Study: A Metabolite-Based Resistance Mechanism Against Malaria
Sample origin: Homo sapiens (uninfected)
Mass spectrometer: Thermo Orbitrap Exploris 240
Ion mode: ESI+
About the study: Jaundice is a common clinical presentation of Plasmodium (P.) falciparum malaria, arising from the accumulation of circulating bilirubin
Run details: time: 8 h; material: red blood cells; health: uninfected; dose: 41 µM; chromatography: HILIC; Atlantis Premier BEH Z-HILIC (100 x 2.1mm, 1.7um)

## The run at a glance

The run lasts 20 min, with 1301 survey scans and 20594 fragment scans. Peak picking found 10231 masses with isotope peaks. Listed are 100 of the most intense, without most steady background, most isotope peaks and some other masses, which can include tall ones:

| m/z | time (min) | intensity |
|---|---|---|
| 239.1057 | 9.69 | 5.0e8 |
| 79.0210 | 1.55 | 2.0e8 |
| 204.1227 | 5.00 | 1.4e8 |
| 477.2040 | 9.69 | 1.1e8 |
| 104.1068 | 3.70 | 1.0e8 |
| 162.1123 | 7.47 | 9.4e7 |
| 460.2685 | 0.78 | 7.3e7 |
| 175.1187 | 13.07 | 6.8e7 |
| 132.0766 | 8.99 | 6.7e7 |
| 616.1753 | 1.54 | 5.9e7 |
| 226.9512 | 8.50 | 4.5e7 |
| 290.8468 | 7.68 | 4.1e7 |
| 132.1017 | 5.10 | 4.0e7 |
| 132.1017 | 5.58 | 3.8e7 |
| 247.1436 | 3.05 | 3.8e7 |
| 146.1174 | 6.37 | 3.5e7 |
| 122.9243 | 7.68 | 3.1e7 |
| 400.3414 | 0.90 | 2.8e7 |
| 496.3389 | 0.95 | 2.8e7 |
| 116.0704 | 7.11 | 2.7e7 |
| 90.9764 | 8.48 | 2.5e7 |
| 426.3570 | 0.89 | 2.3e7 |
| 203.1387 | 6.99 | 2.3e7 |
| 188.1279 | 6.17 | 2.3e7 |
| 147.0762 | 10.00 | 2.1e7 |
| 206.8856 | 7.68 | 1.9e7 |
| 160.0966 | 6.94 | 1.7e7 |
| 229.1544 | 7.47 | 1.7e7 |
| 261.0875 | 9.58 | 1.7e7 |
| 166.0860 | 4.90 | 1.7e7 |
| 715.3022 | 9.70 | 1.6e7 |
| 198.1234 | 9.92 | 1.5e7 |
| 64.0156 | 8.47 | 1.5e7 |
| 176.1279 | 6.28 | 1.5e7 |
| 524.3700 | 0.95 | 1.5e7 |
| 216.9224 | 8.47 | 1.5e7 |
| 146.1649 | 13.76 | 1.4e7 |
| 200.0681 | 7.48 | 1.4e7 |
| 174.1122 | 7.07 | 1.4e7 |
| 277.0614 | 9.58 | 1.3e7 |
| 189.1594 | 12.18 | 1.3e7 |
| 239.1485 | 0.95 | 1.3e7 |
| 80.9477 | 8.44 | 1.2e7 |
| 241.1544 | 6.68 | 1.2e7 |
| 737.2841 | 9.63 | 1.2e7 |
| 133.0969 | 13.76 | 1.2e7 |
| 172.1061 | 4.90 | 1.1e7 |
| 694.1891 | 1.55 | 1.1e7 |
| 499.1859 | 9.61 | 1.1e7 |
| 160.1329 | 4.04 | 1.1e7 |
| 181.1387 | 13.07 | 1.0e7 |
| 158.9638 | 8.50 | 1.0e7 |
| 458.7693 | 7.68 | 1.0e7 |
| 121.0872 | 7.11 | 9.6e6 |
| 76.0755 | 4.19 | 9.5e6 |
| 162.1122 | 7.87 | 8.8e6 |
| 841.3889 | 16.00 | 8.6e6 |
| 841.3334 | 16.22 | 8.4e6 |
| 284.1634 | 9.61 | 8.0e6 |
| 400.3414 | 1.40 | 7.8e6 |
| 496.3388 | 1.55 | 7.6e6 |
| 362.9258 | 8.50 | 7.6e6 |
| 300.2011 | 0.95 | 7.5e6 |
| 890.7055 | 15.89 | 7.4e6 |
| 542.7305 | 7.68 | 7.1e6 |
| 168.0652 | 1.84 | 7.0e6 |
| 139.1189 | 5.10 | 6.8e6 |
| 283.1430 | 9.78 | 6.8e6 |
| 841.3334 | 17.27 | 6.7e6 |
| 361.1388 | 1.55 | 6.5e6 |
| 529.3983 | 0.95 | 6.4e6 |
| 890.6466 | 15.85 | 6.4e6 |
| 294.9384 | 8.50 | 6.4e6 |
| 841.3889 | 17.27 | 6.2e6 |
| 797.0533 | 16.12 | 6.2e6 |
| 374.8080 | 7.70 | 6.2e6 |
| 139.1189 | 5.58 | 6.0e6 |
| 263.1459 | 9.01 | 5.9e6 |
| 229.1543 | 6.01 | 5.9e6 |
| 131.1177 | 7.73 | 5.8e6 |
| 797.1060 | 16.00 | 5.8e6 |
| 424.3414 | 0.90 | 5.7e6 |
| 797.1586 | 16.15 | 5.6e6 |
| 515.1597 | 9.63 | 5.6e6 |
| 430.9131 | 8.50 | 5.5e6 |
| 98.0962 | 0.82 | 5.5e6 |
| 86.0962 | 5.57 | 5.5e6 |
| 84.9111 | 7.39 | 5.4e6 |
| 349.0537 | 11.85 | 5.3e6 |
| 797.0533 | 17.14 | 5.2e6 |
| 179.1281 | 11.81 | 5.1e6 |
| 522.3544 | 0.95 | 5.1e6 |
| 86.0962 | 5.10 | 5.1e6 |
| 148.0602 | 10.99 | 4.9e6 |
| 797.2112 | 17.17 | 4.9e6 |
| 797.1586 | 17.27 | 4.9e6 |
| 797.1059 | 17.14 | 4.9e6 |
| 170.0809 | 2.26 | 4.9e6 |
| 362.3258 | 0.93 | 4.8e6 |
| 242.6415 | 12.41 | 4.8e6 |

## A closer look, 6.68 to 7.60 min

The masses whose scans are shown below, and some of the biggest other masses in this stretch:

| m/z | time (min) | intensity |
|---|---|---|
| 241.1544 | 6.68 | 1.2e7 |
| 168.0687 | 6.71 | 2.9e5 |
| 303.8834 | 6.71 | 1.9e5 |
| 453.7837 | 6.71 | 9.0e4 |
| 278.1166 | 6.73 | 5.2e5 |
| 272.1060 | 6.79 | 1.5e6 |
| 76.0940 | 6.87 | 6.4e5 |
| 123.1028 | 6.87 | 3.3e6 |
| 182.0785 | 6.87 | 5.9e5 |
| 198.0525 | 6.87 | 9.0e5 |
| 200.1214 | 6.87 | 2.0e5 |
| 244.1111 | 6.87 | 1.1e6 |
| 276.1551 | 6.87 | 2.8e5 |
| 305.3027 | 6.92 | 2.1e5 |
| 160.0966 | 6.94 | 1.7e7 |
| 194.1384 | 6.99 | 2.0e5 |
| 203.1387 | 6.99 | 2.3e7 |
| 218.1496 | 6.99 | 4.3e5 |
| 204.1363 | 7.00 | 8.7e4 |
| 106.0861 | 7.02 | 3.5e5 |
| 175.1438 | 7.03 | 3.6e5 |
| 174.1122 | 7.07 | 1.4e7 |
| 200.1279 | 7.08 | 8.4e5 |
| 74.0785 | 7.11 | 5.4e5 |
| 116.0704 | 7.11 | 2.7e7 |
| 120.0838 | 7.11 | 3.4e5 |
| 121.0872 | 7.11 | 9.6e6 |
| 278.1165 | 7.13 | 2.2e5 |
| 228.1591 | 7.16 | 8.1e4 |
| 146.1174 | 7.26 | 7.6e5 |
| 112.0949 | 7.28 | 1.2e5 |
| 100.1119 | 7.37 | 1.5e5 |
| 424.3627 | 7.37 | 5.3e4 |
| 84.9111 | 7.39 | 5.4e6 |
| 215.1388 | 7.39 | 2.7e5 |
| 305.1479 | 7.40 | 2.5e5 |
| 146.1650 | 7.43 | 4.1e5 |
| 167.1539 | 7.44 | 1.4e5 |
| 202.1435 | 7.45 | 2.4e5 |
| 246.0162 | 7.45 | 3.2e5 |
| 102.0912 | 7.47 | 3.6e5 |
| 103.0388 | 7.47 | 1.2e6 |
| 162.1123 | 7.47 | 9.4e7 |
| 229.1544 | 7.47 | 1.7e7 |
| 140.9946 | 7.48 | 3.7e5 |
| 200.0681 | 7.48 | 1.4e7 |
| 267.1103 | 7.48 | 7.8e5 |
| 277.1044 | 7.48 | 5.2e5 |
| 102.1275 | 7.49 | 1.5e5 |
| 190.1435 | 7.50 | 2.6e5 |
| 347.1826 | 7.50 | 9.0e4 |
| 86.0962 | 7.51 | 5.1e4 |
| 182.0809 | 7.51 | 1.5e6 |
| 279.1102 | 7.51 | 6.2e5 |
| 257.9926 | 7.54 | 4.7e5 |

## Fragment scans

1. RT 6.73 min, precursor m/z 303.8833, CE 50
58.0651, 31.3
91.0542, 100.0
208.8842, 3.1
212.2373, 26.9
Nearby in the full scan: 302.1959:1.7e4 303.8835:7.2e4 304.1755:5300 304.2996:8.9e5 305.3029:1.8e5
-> Fragments with one fitting formula: 91.0542 C7H7+, 58.0651 C3H8N+. The spectrum may be mixed.

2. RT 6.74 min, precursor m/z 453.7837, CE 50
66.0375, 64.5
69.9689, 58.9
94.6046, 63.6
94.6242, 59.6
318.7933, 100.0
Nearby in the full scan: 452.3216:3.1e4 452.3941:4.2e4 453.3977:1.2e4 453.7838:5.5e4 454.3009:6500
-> Likely inorganic or metal-containing ion. This scan alone may not settle the call.

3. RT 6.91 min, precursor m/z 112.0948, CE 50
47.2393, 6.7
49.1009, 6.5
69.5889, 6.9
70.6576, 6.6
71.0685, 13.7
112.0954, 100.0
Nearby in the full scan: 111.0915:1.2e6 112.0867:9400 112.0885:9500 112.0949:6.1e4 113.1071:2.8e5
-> Composition C6H11N2+; not identified further. What was isolated is the M+1 isotope of that ion.

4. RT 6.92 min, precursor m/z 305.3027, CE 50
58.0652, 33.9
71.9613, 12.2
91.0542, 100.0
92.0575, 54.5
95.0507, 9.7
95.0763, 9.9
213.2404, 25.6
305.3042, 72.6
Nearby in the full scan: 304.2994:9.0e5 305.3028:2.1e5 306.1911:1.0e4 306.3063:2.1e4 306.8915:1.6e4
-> [M]+ of C21H38N: Benzododecinium, CCCCCCCCCCCC[N+](C)(C)Cc1ccccc1, or an isomer much like it. Likely class: Benzene and substituted derivatives. What was isolated is the M+1 isotope of that ion.

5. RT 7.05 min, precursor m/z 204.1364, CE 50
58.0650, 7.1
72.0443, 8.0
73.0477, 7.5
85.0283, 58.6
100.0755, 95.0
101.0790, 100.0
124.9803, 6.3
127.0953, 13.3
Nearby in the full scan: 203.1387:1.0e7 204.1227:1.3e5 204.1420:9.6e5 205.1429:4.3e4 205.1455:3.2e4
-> Fragments with one fitting formula: 100.0755 C5H10NO+, 72.0443 C3H6NO+, 58.0650 C3H8N+. The spectrum may be mixed.

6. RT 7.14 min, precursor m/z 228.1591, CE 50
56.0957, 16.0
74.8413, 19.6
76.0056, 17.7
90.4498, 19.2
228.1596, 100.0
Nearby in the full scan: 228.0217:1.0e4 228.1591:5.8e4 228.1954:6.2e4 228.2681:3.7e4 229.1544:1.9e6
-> Best ion formula, uncertain: C12H22NO3+. This scan alone may not settle the call. The spectrum may be mixed.

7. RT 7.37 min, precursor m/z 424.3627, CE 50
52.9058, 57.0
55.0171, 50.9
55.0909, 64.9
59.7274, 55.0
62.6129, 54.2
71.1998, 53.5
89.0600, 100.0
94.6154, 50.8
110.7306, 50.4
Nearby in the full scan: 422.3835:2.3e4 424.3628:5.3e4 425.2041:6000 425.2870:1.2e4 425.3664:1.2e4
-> Tentatively Laureth-5, CCCCCCCCCCCCOCCOCCOCCOCCOCCO or a related isomer (C22H46O6, [M+NH4]+). Much of the strong signal is not assigned to this ion.

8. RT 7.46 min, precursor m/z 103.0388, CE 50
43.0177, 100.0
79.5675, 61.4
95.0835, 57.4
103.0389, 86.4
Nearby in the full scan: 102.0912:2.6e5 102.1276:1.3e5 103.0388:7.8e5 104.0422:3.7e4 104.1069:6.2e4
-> Composition C4H7O3+; not identified further. This scan alone may not settle the call.

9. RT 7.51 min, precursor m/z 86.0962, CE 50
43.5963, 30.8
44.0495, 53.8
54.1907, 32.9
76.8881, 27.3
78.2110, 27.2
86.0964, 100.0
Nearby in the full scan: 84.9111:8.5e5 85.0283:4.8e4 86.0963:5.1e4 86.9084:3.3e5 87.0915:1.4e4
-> Composition C5H12N+; not identified further. This scan alone may not settle the call.

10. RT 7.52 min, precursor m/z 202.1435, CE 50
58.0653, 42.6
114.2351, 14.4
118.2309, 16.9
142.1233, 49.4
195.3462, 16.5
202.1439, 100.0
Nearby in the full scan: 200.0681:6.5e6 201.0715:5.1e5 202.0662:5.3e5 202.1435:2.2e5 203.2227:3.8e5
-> C10H20NO3+; most likely C10H19NO3 as [M+H]+. No structure assigned. This scan alone may not settle the call. The spectrum may be mixed.
Annotated peaks:
m/z 202.1439 C10H20NO3+ (precursor)
m/z 142.1233 C8H16NO+ loss of C2H4O2
m/z 58.0653 C3H8N+

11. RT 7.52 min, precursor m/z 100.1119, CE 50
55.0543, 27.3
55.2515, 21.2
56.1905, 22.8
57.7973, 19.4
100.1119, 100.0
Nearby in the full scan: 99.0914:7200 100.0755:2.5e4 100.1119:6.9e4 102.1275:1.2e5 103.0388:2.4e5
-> Composition C6H14N+; not identified further. This scan alone may not settle the call.

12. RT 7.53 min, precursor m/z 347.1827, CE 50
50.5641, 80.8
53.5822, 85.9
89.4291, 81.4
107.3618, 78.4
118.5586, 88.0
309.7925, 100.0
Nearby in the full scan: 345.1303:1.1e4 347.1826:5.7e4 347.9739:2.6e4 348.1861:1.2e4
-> Best ion formula, uncertain: C15H32KO6+. This ion alone may not settle the call. Much of the strong signal is not assigned to this ion.

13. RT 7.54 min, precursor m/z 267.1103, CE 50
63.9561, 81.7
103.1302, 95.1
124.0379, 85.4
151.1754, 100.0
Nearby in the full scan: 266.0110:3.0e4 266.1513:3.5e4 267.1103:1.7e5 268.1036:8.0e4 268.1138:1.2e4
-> Composition C11H20KN2O3+; not identified further. This ion alone may not settle the call. Much of the strong signal is not assigned to this ion.

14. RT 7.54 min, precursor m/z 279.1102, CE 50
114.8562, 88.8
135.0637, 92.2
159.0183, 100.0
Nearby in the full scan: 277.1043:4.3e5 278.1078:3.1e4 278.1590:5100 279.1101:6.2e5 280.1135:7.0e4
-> Composition C12H20KN2O3+; not identified further. This ion alone may not settle the call. Much of the strong signal is not assigned to this ion.

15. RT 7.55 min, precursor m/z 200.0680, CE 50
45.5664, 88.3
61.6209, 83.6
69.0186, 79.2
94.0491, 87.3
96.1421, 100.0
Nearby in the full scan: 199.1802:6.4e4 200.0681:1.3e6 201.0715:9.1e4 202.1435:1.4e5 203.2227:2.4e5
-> Composition C7H15KNO3+; not identified further. This ion alone may not settle the call. Much of the strong signal is not assigned to this ion.

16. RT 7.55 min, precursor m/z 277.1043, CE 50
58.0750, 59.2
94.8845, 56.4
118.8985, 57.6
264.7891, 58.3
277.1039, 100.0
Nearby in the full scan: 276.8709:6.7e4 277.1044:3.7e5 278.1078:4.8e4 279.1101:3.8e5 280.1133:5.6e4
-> Best ion formula, uncertain: C10H22KO6+. This ion alone may not settle the call. Much of the strong signal is not assigned to this ion.

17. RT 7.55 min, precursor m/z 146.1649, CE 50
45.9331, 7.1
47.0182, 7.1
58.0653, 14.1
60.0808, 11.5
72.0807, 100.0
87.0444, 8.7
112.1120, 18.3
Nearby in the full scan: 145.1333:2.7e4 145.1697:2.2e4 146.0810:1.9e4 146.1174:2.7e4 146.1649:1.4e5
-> Likely spermidine, NCCCCNCCCN or a close isomer (C7H19N3, [M+H]+). Likely class: Organonitrogen compounds.
Structure candidates for C7H19N3 [M+H]+, most likely first:
spermidine, NCCCCNCCCN 0.48
other 0.52
Annotated peaks:
m/z 72.0807 C4H10N+ loss of C3H10N2
m/z 60.0808 C3H10N+ loss of C4H10N2
m/z 58.0653 C3H8N+ loss of C4H12N2

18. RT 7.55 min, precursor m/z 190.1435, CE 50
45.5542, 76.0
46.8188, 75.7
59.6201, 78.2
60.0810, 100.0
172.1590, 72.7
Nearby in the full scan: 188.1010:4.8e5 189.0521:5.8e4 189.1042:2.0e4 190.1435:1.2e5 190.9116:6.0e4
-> Composition C9H20NO3+; not identified further. This scan alone may not settle the call. Much of the strong signal is not assigned to this ion.

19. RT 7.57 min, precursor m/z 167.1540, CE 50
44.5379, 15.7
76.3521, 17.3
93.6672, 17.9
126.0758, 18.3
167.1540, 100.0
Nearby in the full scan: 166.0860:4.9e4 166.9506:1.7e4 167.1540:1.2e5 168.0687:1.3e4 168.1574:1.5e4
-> Best ion formula, uncertain: C10H19N2+. This ion alone may not settle the call.

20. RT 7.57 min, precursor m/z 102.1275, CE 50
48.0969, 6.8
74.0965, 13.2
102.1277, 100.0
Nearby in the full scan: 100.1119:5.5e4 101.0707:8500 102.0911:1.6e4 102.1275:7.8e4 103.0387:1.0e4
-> [M+H]+ of C6H15N, probably Triethylamine, CCN(CC)CC. Likely class: Organonitrogen compounds. This scan alone may not settle the call.
Structure candidates for C6H15N [M+H]+, most likely first:
Triethylamine, CCN(CC)CC 0.76
other 0.24
Annotated peaks:
m/z 102.1277 C6H16N+ (precursor)
m/z 74.0965 C4H12N+ loss of C2H4

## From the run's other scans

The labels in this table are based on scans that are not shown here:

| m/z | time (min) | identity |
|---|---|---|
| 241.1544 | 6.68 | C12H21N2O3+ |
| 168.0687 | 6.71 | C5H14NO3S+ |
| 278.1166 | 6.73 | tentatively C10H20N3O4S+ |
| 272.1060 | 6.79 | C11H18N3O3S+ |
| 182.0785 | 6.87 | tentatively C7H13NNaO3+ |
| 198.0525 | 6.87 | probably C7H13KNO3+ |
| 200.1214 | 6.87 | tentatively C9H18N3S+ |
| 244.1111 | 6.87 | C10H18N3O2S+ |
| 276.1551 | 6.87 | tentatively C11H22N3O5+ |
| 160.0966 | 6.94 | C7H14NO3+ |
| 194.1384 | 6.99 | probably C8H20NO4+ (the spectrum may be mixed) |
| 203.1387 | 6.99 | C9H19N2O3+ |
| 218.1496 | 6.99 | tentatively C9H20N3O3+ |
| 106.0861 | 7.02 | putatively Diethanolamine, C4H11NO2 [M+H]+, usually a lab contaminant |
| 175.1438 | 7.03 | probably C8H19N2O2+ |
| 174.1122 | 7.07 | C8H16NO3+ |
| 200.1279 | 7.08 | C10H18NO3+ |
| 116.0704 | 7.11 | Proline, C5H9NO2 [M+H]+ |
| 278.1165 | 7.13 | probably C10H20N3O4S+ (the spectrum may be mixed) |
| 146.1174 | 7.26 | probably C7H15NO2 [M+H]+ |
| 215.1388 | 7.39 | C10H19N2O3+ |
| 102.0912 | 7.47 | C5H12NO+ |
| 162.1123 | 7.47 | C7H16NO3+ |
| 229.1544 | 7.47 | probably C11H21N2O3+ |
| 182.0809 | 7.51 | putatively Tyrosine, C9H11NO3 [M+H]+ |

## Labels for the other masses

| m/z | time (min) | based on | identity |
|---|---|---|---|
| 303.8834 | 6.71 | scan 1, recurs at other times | unassigned (perhaps background, or a peak's tail) |
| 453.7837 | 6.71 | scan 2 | probably an inorganic or metal-containing ion |
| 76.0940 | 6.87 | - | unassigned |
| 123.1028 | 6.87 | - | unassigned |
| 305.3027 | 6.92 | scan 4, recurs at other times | perhaps an isotope peak of C21H38N+ (perhaps background, or a peak's tail) |
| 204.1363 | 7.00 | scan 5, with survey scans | probably an isotope peak of 203.1387 |
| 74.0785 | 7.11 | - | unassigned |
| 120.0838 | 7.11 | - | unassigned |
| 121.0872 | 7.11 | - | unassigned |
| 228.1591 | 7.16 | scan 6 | tentatively C12H22NO3+ (the spectrum may be mixed) |
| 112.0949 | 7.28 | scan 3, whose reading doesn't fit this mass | unassigned |
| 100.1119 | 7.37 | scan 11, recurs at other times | probably C6H14N+ (perhaps background, or a peak's tail) |
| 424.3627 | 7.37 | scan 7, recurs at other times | tentatively Laureth-5 or an isomer, C22H46O6 [M+NH4]+ (the spectrum may be mixed), usually a lab contaminant (perhaps background, or a peak's tail) |
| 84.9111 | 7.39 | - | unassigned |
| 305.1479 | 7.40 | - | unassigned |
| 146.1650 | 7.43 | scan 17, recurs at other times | likely spermidine or an isomer, C7H19N3 [M+H]+ (perhaps background, or a peak's tail) |
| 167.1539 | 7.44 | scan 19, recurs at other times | tentatively C10H19N2+ (perhaps background, or a peak's tail) |
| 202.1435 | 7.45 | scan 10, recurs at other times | probably C10H19NO3 [M+H]+ (the spectrum may be mixed) (perhaps background, or a peak's tail) |
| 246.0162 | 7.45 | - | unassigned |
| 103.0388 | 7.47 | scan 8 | probably C4H7O3+ |
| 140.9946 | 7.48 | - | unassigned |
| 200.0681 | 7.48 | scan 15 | probably C7H15KNO3+ (the spectrum may be mixed) |
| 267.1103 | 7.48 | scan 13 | probably C11H20KN2O3+ (the spectrum may be mixed) |
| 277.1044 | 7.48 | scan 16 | tentatively C10H22KO6+ (the spectrum may be mixed) |
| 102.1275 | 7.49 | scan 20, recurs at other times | likely Triethylamine, C6H15N [M+H]+, usually a lab contaminant (perhaps background, or a peak's tail) |
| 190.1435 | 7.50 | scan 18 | probably C9H20NO3+ (the spectrum may be mixed) |
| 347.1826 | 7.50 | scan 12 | tentatively C15H32KO6+ (the spectrum may be mixed) |
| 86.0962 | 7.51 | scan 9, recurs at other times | probably C5H12N+ (perhaps background, or a peak's tail) |
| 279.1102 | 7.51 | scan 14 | probably C12H20KN2O3+ (the spectrum may be mixed) |
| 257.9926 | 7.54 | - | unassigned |